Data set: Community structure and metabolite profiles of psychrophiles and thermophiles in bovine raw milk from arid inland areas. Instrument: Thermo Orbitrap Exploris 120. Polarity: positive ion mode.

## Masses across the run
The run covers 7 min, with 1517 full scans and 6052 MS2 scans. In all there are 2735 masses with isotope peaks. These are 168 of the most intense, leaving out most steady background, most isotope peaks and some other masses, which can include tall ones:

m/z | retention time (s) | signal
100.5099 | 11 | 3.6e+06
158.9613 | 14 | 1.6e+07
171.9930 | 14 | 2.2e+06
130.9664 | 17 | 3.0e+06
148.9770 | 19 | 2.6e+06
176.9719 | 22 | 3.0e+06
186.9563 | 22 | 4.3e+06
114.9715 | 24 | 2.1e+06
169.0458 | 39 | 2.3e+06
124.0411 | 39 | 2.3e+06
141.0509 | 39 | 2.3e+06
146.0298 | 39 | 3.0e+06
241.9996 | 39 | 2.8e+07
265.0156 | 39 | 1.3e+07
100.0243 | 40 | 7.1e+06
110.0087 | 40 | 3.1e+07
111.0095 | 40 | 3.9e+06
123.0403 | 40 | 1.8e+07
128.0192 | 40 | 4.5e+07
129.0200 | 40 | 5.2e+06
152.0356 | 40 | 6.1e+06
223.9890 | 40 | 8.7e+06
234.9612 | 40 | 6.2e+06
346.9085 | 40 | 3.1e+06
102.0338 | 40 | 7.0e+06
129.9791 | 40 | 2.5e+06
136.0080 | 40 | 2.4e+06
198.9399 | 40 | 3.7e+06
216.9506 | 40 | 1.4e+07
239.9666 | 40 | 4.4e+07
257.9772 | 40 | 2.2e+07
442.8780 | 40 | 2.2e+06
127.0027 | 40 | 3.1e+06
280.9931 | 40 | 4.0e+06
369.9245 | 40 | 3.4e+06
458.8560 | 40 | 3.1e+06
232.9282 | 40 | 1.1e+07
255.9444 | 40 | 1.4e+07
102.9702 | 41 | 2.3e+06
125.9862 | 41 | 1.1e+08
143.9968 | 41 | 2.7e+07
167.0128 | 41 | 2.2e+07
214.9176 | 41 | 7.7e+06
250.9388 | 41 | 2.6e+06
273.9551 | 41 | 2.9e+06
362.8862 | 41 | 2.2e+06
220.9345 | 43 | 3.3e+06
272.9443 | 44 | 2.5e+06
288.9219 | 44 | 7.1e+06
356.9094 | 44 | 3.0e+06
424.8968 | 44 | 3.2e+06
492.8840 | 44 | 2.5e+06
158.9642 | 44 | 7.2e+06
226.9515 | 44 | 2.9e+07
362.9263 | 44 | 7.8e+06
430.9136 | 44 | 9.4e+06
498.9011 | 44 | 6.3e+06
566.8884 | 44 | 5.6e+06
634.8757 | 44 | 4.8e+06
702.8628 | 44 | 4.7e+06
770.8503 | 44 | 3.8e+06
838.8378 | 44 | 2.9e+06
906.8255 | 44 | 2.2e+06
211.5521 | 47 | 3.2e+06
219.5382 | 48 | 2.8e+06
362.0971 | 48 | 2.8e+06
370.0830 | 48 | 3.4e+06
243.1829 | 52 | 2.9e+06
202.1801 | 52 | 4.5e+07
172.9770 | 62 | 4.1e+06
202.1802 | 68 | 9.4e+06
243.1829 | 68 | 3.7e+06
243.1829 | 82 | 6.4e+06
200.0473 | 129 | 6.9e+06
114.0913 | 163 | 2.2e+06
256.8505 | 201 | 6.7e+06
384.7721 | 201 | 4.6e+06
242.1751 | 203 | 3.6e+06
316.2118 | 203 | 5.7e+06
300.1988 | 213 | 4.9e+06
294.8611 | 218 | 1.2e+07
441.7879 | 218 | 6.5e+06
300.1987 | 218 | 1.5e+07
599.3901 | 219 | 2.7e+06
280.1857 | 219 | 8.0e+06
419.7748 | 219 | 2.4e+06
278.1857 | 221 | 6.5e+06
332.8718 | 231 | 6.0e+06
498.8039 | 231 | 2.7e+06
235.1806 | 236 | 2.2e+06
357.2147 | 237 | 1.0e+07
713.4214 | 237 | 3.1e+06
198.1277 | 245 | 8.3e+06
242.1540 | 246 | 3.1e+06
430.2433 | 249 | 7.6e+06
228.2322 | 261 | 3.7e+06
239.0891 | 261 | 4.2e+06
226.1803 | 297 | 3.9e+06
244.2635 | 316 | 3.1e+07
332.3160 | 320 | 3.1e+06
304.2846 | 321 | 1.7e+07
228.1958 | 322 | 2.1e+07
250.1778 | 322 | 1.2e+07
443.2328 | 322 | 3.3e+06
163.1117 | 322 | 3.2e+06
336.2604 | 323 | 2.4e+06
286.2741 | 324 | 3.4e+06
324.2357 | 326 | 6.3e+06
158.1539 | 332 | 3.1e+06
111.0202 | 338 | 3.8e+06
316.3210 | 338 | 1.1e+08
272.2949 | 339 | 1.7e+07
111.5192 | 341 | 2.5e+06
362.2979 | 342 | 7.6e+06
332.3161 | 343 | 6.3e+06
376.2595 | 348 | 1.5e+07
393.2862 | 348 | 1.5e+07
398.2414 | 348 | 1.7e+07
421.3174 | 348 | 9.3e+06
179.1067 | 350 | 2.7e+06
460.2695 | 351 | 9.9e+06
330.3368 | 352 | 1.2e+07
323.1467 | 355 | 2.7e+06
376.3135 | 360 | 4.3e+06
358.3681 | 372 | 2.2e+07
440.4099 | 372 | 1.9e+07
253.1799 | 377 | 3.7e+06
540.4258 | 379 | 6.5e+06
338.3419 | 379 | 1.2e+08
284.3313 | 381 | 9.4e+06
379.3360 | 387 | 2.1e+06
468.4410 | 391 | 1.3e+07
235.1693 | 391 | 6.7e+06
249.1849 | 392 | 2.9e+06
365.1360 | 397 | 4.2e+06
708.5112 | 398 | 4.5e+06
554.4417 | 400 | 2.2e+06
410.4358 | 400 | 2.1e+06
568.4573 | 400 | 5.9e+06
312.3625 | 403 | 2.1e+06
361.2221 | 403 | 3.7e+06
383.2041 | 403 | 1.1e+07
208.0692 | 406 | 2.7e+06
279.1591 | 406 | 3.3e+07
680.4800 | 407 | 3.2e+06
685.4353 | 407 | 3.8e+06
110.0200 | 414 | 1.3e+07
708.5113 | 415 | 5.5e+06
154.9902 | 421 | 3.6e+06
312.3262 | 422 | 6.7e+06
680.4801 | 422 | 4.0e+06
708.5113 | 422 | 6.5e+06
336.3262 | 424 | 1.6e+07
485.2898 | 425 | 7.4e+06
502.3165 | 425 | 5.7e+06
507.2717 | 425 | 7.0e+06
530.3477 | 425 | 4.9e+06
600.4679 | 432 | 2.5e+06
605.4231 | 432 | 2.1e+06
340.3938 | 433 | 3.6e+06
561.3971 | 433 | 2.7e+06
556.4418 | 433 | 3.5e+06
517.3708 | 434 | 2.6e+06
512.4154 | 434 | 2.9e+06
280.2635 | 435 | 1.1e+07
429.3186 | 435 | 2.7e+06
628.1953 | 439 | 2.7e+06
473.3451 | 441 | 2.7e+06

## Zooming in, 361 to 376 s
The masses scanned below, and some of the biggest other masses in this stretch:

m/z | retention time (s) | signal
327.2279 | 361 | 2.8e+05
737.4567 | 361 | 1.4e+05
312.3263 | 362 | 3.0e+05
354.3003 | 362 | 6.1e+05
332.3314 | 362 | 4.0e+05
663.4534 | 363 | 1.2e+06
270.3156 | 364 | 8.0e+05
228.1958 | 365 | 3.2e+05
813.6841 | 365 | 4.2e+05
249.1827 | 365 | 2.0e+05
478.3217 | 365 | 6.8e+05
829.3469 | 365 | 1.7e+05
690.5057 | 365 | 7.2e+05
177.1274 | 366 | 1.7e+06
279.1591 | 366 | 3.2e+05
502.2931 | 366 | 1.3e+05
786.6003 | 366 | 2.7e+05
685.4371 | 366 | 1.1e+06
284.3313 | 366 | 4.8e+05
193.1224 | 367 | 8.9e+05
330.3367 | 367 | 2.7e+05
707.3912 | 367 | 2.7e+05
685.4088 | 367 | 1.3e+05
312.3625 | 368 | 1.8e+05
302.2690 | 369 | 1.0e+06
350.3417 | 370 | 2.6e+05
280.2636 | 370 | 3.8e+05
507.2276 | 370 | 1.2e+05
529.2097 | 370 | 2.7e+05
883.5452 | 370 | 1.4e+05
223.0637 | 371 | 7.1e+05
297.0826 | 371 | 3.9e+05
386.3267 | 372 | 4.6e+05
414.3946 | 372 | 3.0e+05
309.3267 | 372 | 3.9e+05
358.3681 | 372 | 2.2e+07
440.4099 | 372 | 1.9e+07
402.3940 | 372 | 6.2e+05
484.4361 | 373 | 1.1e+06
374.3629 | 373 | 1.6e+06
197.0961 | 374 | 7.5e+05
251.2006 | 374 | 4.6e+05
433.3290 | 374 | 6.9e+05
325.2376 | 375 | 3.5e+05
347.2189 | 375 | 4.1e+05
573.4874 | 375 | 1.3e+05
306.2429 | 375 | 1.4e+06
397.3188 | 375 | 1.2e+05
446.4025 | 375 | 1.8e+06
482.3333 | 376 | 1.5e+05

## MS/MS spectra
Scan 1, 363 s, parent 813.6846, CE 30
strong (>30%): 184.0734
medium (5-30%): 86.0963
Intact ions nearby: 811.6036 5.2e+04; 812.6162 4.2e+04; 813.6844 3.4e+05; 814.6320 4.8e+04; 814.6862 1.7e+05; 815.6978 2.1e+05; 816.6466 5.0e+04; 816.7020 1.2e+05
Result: [M+H]+ of SM 42:2;O2, C47H93N2O6P (rule-based lipid annotation).
Peak formulas, by exact mass:
- 184.0734 C5H15NO4P+
- 86.0963 C5H12N+

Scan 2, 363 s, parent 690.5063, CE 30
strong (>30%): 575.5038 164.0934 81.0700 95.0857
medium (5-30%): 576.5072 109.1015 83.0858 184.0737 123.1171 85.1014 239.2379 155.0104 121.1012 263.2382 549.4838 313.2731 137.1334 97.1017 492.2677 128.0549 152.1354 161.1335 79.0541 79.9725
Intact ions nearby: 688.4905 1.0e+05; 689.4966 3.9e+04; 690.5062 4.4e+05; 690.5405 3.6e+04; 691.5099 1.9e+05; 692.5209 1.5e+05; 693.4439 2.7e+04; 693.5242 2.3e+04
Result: The ion is C37H73NO8P+. (p = 0.94). Class: Glycerophospholipids.
Peak formulas, by exact mass:
- 313.2731 C19H37O3+
- 239.2379 C16H31O+
- 184.0737 C5H15NO4P+
- 155.0104 C3H8O5P+
- 137.1334 C10H17+
- 123.1171 C9H15+
- 121.1012 C9H13+
- 109.1015 C8H13+
- 97.1017 C7H13+
- 95.0857 C7H11+
- 85.1014 C6H13+
- 83.0858 C6H11+
- 81.0700 C6H9+
- 79.0541 C6H7+

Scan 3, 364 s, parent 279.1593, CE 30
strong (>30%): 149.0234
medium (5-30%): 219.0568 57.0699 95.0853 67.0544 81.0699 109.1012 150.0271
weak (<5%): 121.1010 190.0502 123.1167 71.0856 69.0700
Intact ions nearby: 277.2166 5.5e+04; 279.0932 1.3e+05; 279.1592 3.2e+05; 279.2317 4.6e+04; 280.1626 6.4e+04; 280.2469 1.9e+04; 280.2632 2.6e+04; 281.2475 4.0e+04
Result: Level 3: C16H22O4 | [M+H]+ | Dibutyl phthalate or isomer | CCCCOC(=O)c1ccccc1C(=O)OCCCC The spectrum does not separate it from Diisobutyl phthalate (CC(C)COC(=O)c1ccccc1C(=O)OCC(C)C). Class: Benzenoids / Benzene and substituted derivatives.
Peak formulas, by exact mass:
- 149.0234 C8H5O3+
- 123.1167 C9H15+
- 121.1010 C9H13+
- 109.1012 C8H13+
- 95.0853 C7H11+
- 81.0699 C6H9+
- 69.0700 C5H9+
- 67.0544 C5H7+
- 57.0699 C4H9+

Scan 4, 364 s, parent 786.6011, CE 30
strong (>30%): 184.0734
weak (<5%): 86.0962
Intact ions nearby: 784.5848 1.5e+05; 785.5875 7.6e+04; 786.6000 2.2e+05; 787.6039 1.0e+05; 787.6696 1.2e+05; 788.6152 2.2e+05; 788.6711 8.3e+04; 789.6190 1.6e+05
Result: The ion is C44H85NO8P+. (p = 1.00). Class: Glycerophospholipids.
Peak formulas, by exact mass:
- 184.0734 C5H15NO4P+
- 86.0962 C5H12N+

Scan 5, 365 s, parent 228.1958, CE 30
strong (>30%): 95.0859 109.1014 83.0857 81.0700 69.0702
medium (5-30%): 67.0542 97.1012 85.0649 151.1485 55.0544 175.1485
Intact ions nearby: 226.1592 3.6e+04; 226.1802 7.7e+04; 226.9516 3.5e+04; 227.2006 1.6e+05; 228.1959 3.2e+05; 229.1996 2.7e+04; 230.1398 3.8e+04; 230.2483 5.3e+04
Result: The ion is C13H26NO2+. (p = 1.00).
Peak formulas, by exact mass:
- 175.1485 C13H19+
- 151.1485 C11H19+
- 109.1014 C8H13+
- 97.1012 C7H13+
- 95.0859 C7H11+
- 85.0649 C5H9O+
- 83.0857 C6H11+
- 81.0700 C6H9+
- 69.0702 C5H9+
- 67.0542 C5H7+
- 55.0544 C4H7+

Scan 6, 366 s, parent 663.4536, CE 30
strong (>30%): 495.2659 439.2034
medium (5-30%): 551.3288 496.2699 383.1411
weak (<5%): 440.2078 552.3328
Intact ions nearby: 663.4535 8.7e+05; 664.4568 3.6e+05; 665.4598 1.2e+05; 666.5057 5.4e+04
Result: [M+H]+ of C42H63O4P, probably Tris(2,4-di-tert-butylphenyl)phosphate, CC(C)(C)c1ccc(OP(=O)(Oc2ccc(C(C)(C)C)cc2C(C)(C)C)Oc2ccc(C(C)(C)C)cc2C(C)(C)C)c(C(C)(C)C)c1. (p = 0.83). Class: Organic phosphoric acids and derivatives.
Possible structures for C42H63O4P [M+H]+ (probability):
- Tris(2,4-di-tert-butylphenyl)phosphate, CC(C)(C)c1ccc(OP(=O)(Oc2ccc(C(C)(C)C)cc2C(C)(C)C)Oc2ccc(C(C)(C)C)cc2C(C)(C)C)c(C(C)(C)C)c1 83%
- something else 17%
Peak formulas, by exact mass:
- 551.3288 C34H48O4P+
- 495.2659 C30H40O4P+
- 439.2034 C26H32O4P+
- 383.1411 C22H24O4P+

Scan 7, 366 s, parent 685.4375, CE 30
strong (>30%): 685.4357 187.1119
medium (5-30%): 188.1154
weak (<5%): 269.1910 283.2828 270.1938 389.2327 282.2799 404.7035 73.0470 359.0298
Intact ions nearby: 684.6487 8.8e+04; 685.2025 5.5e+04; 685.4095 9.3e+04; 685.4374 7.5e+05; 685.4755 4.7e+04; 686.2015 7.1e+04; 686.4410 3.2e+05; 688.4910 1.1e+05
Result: Likely siloxane background ion. A better scan would help confirm this. (p = 0.93)

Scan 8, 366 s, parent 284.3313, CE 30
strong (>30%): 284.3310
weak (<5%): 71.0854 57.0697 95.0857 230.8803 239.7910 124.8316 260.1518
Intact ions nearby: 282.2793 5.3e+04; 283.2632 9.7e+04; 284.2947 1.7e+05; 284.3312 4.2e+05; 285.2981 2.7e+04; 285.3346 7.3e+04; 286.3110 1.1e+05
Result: Ion formula probably C19H42N+.

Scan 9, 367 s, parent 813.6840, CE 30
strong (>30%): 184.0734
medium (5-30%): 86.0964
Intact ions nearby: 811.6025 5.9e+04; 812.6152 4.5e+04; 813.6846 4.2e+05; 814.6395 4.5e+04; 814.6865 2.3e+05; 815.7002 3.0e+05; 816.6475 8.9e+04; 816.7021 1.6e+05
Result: SM 42:2;O2, C47H93N2O6P, [M+H]+; sphingomyelin by its class-specific fragments.
Peak formulas, by exact mass:
- 184.0734 C5H15NO4P+
- 86.0964 C5H12N+

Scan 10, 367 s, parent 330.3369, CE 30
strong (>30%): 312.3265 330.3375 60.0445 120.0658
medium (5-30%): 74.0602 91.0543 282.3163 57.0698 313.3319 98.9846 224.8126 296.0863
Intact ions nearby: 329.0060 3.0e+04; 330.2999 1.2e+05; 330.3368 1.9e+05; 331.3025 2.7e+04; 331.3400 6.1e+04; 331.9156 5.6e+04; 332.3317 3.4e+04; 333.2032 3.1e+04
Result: The ion is C20H44NO2+. (p = 0.96).
Possible structures (probability):
- 18-(2-hydroxyethylamino)octadecan-7-ol, CCCCCCC(O)CCCCCCCCCCCNCCO as [M+H]+ 7%
- eicosanoate, CCCCCCCCCCCCCCCCCCCC(=O)O as [M+NH4]+ 4%
- something else 89%
Peak formulas, by exact mass:
- 330.3375 C20H44NO2+ precursor
- 312.3265 C20H42NO+
- 282.3163 C19H40N+
- 74.0602 C3H8NO+
- 60.0445 C2H6NO+
- 57.0698 C4H9+

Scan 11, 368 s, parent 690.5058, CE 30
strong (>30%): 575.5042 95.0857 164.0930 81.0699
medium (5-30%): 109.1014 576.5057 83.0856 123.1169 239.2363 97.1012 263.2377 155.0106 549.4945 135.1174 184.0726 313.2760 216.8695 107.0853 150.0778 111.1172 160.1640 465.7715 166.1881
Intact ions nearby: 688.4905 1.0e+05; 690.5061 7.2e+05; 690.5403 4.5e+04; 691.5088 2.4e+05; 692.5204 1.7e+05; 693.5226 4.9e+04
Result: The ion is C37H73NO8P+. (p = 0.94). Class: Glycerophospholipids.
Peak formulas, by exact mass:
- 263.2377 C18H31O+
- 239.2363 C16H31O+
- 184.0726 C5H15NO4P+
- 155.0106 C3H8O5P+
- 135.1174 C10H15+
- 123.1169 C9H15+
- 111.1172 C8H15+
- 109.1014 C8H13+
- 107.0853 C8H11+
- 97.1012 C7H13+
- 95.0857 C7H11+
- 83.0856 C6H11+
- 81.0699 C6H9+

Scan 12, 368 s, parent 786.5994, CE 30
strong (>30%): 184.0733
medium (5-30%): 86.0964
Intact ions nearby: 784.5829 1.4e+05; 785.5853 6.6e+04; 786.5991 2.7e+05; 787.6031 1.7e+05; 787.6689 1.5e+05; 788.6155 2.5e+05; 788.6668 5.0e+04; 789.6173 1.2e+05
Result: Level 3: PC 36:2 | C44H84NO8P | [M+H]+.
Peak formulas, by exact mass:
- 184.0733 C5H15NO4P+
- 86.0964 C5H12N+

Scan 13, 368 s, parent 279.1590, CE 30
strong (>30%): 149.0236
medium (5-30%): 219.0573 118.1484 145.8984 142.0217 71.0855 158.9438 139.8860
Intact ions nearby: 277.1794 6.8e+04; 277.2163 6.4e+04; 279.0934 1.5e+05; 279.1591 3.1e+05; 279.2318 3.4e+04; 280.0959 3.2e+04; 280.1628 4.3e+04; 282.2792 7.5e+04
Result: Ion C16H23O4+, likely [M+H]+ of C16H22O4; structure open. (p = 0.74). Class: Benzene and substituted derivatives.
Peak formulas, by exact mass:
- 149.0236 C8H5O3+
- 71.0855 C5H11+

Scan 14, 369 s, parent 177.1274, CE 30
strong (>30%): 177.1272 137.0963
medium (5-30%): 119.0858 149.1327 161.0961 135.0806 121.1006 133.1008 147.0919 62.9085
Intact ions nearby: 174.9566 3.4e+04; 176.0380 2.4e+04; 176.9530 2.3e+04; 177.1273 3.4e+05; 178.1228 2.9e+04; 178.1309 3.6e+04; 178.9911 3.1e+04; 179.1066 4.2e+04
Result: The ion is C12H17O+. (p = 1.00).
Peak formulas, by exact mass:
- 177.1272 C12H17O+ precursor
- 161.0961 C11H13O+
- 149.1327 C11H17+
- 137.0963 C9H13O+
- 135.0806 C9H11O+
- 133.1008 C10H13+
- 121.1006 C9H13+
- 119.0858 C9H11+

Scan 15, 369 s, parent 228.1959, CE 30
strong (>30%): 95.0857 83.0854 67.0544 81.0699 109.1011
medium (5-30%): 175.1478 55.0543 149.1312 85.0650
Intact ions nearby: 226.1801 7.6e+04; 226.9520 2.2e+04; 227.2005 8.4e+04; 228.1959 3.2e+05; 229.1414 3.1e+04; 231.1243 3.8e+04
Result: The ion is C13H26NO2+. (p = 1.00).
Peak formulas, by exact mass:
- 175.1478 C13H19+
- 109.1011 C8H13+
- 95.0857 C7H11+
- 85.0650 C5H9O+
- 83.0854 C6H11+
- 81.0699 C6H9+
- 67.0544 C5H7+
- 55.0543 C4H7+

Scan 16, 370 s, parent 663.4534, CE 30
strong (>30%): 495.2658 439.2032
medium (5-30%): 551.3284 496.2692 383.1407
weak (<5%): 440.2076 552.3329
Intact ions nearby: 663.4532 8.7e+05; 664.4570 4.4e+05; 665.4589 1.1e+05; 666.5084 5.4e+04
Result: [M+H]+ of C42H63O4P, probably Tris(2,4-di-tert-butylphenyl)phosphate, CC(C)(C)c1ccc(OP(=O)(Oc2ccc(C(C)(C)C)cc2C(C)(C)C)Oc2ccc(C(C)(C)C)cc2C(C)(C)C)c(C(C)(C)C)c1. (p = 0.83). Class: Organic phosphoric acids and derivatives.
Possible structures for C42H63O4P [M+H]+ (probability):
- Tris(2,4-di-tert-butylphenyl)phosphate, CC(C)(C)c1ccc(OP(=O)(Oc2ccc(C(C)(C)C)cc2C(C)(C)C)Oc2ccc(C(C)(C)C)cc2C(C)(C)C)c(C(C)(C)C)c1 83%
- something else 17%
Peak formulas, by exact mass:
- 551.3284 C34H48O4P+
- 495.2658 C30H40O4P+
- 439.2032 C26H32O4P+
- 383.1407 C22H24O4P+

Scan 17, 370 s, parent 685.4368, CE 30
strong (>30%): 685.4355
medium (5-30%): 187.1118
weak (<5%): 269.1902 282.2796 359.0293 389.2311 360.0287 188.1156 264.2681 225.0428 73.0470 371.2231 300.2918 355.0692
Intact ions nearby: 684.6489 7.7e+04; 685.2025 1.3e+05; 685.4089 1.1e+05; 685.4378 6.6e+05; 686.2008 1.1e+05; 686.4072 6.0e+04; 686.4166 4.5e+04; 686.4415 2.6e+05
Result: Likely siloxane background ion. A better scan would help confirm this. (p = 0.93)

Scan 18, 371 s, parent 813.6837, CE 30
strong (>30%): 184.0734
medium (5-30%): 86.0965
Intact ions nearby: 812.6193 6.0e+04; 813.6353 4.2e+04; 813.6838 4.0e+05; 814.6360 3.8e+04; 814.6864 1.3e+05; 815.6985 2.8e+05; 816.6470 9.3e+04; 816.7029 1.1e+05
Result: sphingomyelin; SM 42:2;O2; C47H93N2O6P; [M+H]+.
Peak formulas, by exact mass:
- 184.0734 C5H15NO4P+
- 86.0965 C5H12N+

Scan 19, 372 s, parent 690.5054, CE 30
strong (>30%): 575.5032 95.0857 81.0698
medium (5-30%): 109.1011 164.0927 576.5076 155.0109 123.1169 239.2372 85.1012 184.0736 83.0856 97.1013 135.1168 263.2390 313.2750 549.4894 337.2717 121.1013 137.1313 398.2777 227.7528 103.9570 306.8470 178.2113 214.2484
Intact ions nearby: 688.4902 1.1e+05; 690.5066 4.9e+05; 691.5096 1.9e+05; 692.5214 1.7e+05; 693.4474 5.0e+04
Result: The ion is C37H73NO8P+. (p = 0.94). Class: Glycerophospholipids.
Peak formulas, by exact mass:
- 549.4894 C35H65O4+
- 239.2372 C16H31O+
- 184.0736 C5H15NO4P+
- 164.0927 C6H14NO4+
- 155.0109 C3H8O5P+
- 135.1168 C10H15+
- 123.1169 C9H15+
- 121.1013 C9H13+
- 109.1011 C8H13+
- 97.1013 C7H13+
- 95.0857 C7H11+
- 85.1012 C6H13+
- 83.0856 C6H11+
- 81.0698 C6H9+

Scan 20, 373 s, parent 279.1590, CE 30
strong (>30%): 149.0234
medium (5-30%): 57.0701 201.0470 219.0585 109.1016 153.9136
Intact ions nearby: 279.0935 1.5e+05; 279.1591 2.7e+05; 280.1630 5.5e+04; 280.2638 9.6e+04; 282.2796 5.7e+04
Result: [M+H]+ of C16H22O4; probably Dibutyl phthalate, CCCCOC(=O)c1ccccc1C(=O)OCCCC or a near isomer. (p = 0.81). Class: Benzene and substituted derivatives.
Peak formulas, by exact mass:
- 149.0234 C8H5O3+
- 109.1016 C8H13+
- 57.0701 C4H9+

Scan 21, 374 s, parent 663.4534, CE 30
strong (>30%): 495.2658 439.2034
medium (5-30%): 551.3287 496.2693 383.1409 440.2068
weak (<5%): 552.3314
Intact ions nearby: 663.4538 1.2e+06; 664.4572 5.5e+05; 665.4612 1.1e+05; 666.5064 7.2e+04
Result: [M+H]+ of C42H63O4P, probably Tris(2,4-di-tert-butylphenyl)phosphate, CC(C)(C)c1ccc(OP(=O)(Oc2ccc(C(C)(C)C)cc2C(C)(C)C)Oc2ccc(C(C)(C)C)cc2C(C)(C)C)c(C(C)(C)C)c1. (p = 0.83). Class: Organic phosphoric acids and derivatives.
Possible structures for C42H63O4P [M+H]+ (probability):
- Tris(2,4-di-tert-butylphenyl)phosphate, CC(C)(C)c1ccc(OP(=O)(Oc2ccc(C(C)(C)C)cc2C(C)(C)C)Oc2ccc(C(C)(C)C)cc2C(C)(C)C)c(C(C)(C)C)c1 83%
- something else 17%
Peak formulas, by exact mass:
- 551.3287 C34H48O4P+
- 495.2658 C30H40O4P+
- 439.2034 C26H32O4P+
- 383.1409 C22H24O4P+

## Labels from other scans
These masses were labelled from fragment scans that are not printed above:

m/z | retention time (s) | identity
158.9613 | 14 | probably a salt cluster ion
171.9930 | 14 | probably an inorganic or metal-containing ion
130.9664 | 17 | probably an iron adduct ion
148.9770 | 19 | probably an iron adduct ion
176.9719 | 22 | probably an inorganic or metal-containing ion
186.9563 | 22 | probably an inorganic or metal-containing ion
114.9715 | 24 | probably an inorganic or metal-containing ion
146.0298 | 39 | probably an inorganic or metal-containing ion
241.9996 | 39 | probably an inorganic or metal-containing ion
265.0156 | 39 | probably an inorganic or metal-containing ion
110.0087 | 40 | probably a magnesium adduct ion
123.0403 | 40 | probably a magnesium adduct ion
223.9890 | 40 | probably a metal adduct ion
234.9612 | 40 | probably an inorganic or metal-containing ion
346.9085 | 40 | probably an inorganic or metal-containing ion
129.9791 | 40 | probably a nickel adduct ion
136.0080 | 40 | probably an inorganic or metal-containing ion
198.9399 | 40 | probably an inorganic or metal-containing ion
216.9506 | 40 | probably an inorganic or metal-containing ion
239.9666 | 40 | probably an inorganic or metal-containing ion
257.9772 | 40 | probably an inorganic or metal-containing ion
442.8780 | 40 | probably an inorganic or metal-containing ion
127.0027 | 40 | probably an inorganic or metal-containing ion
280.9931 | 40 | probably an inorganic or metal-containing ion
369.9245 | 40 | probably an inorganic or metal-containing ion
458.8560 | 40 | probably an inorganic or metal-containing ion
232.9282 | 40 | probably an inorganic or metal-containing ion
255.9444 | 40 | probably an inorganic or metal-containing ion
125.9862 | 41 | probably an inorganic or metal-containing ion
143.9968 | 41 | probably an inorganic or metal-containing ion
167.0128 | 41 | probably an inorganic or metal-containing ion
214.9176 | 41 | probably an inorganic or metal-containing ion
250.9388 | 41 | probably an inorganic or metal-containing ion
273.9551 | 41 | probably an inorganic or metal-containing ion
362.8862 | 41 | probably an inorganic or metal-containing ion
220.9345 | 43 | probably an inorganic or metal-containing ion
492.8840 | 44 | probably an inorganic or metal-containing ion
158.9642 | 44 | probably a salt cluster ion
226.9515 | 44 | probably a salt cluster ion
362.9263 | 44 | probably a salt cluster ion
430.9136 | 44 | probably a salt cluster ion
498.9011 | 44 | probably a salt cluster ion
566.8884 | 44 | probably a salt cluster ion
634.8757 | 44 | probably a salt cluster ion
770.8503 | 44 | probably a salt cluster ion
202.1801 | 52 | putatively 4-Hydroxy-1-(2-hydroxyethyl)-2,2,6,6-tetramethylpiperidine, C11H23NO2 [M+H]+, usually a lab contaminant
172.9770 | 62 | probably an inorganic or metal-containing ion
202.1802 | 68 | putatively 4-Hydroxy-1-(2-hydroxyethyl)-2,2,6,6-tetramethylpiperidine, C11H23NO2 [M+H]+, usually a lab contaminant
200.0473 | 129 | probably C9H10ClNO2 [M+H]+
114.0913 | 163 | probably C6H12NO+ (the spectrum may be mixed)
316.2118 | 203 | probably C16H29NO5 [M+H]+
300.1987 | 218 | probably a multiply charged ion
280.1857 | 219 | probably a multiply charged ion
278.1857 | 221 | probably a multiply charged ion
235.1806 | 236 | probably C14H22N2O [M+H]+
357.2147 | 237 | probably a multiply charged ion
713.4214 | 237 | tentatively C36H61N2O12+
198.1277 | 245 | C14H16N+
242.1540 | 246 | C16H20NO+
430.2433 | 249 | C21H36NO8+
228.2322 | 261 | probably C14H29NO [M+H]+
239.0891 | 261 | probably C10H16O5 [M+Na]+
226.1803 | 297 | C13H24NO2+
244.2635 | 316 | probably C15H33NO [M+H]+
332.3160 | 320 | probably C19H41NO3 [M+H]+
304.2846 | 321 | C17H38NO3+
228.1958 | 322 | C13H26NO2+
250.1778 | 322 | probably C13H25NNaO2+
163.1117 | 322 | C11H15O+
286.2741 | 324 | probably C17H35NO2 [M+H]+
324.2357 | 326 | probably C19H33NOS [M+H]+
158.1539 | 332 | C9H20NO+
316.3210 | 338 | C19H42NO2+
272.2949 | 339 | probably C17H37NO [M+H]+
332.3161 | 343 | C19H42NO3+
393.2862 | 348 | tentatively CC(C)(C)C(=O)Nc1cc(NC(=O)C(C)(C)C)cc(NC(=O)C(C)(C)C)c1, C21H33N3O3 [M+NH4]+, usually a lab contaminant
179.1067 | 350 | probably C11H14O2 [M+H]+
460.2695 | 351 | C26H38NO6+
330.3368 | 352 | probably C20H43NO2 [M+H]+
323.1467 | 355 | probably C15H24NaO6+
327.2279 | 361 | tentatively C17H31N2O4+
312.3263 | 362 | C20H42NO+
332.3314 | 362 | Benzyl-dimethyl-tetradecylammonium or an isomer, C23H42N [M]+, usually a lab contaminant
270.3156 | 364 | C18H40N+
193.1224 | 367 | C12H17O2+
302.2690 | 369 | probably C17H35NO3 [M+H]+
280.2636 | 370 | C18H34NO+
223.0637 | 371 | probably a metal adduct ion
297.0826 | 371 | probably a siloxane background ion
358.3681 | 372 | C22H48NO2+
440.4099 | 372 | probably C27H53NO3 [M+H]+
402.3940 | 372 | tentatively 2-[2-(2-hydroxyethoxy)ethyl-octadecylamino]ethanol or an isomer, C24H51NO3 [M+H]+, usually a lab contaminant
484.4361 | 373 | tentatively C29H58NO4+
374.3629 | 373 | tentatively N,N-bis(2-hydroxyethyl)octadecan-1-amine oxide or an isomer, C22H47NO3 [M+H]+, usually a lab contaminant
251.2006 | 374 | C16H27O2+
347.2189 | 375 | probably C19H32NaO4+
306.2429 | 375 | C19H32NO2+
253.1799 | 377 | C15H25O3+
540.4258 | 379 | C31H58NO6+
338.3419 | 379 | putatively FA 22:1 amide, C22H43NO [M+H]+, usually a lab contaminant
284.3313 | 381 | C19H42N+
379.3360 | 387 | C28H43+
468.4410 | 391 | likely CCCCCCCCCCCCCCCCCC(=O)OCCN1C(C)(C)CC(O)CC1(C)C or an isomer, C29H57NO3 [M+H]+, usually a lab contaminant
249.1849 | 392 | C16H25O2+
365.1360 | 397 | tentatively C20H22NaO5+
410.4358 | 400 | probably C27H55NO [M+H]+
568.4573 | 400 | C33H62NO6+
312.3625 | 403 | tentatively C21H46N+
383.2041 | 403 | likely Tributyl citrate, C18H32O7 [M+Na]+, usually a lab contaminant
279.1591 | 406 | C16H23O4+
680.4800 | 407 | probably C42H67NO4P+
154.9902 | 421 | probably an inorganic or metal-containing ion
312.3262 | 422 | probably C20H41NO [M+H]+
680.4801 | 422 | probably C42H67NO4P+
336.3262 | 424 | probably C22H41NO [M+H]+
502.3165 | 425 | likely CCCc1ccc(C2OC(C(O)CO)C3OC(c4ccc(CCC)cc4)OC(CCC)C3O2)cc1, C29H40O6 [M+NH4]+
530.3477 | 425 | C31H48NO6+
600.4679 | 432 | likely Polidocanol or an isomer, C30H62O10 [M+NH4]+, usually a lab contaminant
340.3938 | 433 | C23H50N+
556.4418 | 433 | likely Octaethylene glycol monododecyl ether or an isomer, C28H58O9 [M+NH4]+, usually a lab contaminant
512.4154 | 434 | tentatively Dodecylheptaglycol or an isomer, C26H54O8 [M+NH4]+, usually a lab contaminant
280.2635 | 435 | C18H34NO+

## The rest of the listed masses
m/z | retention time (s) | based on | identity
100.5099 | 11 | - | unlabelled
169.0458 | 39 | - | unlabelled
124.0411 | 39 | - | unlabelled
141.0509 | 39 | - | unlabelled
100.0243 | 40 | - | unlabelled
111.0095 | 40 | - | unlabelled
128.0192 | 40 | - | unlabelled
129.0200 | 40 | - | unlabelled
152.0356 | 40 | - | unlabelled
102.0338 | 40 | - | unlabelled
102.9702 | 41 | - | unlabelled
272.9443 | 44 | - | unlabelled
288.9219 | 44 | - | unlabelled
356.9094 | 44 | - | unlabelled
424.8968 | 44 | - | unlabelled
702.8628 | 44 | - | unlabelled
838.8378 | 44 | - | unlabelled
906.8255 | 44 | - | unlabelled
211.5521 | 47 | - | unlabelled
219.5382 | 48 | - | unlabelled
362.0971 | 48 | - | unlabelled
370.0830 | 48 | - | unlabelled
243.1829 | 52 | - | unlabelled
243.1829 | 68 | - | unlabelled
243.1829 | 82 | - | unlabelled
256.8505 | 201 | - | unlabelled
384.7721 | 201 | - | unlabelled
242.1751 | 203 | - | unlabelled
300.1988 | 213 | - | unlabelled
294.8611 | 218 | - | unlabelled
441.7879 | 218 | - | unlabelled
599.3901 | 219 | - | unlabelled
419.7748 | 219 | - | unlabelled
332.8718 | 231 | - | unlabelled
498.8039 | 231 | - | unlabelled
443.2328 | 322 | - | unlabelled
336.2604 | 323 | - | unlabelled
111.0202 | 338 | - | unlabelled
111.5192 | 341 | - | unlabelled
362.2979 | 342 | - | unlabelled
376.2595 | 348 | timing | probably [M+H]+ of the molecule that gives 393.2862 (C21H33N3O3), usually a lab contaminant
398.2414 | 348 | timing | probably [M+Na]+ of the molecule that gives 393.2862 (C21H33N3O3), usually a lab contaminant
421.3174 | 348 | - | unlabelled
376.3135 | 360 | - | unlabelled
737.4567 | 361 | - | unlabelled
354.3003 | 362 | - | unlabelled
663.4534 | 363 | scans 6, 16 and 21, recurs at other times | likely Tris(2,4-di-tert-butylphenyl)phosphate, C42H63O4P [M+H]+, usually a lab contaminant (perhaps background, or a peak's tail)
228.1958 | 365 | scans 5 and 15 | C13H26NO2+
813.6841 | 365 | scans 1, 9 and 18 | SM 42:2;O2, C47H93N2O6P [M+H]+
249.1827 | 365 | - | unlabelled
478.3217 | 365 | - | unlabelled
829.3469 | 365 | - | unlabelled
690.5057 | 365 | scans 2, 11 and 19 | C37H73NO8P+
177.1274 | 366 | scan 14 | C12H17O+
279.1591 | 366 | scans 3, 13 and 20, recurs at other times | likely Dibutyl phthalate or an isomer, C16H22O4 [M+H]+, usually a lab contaminant (perhaps background, or a peak's tail)
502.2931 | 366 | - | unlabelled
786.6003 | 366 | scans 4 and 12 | PC 36:2, C44H84NO8P [M+H]+
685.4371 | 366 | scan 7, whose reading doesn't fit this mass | unlabelled
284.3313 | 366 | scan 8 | tentatively C19H42N+
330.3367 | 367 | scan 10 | C20H44NO2+
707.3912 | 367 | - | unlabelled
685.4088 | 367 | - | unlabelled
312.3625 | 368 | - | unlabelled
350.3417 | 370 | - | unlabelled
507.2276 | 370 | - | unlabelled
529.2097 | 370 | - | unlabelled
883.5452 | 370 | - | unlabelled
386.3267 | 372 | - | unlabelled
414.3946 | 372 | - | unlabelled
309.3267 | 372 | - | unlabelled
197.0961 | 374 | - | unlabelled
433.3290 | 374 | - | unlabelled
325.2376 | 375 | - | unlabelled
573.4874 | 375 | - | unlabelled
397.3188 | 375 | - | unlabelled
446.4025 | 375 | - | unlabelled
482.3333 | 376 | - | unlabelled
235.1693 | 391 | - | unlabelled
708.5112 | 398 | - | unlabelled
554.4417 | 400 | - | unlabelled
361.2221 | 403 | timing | probably [M+H]+ of the molecule that gives 383.2041 (likely Tributyl citrate), usually a lab contaminant
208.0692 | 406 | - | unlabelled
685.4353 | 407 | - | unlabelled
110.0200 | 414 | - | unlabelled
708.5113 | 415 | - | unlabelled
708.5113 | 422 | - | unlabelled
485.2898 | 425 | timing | probably [M+H]+ of the molecule that gives 502.3165 (C29H40O6)
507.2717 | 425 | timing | probably [M+Na]+ of the molecule that gives 502.3165 (C29H40O6)
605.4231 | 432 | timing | probably [M+Na]+ of the molecule that gives 600.4679 (likely Polidocanol or an isomer), usually a lab contaminant
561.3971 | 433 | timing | probably [M+Na]+ of the molecule that gives 556.4418 (likely Octaethylene glycol monododecyl ether or an isomer), usually a lab contaminant
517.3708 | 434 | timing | probably [M+Na]+ of the molecule that gives 512.4154 (tentatively Dodecylheptaglycol or an isomer), usually a lab contaminant
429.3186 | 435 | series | likely an ethoxylated polymer, one of a series 44.026 Da apart in neutral mass
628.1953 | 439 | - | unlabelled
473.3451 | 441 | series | likely an ethoxylated polymer, one of a series 44.026 Da apart in neutral mass

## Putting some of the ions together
- At 348 s, 3 masses probably come from one molecule, tentatively CC(C)(C)C(=O)Nc1cc(NC(=O)C(C)(C)C)cc(NC(=O)C(C)(C)C)c1 (C21H33N3O3), usually a lab contaminant: 393.2862 [M+NH4]+, 376.2595 [M+H]+ and 398.2414 [M+Na]+.
- At 403 s, 2 masses probably come from one molecule, likely Tributyl citrate (C18H32O7), usually a lab contaminant: 383.2041 [M+Na]+ and 361.2221 [M+H]+.
- At 425 s, 3 masses probably come from one molecule, likely CCCc1ccc(C2OC(C(O)CO)C3OC(c4ccc(CCC)cc4)OC(CCC)C3O2)cc1 (C29H40O6): 502.3165 [M+NH4]+, 485.2898 [M+H]+ and 507.2717 [M+Na]+.
- At 432 s, 2 masses probably come from one molecule, likely Polidocanol or an isomer (C30H62O10), usually a lab contaminant: 600.4679 [M+NH4]+ and 605.4231 [M+Na]+.
- At 433 s, 2 masses probably come from one molecule, likely Octaethylene glycol monododecyl ether or an isomer (C28H58O9), usually a lab contaminant: 556.4418 [M+NH4]+ and 561.3971 [M+Na]+.
- At 434 s, 2 masses probably come from one molecule, tentatively Dodecylheptaglycol or an isomer (C26H54O8), usually a lab contaminant: 512.4154 [M+NH4]+ and 517.3708 [M+Na]+.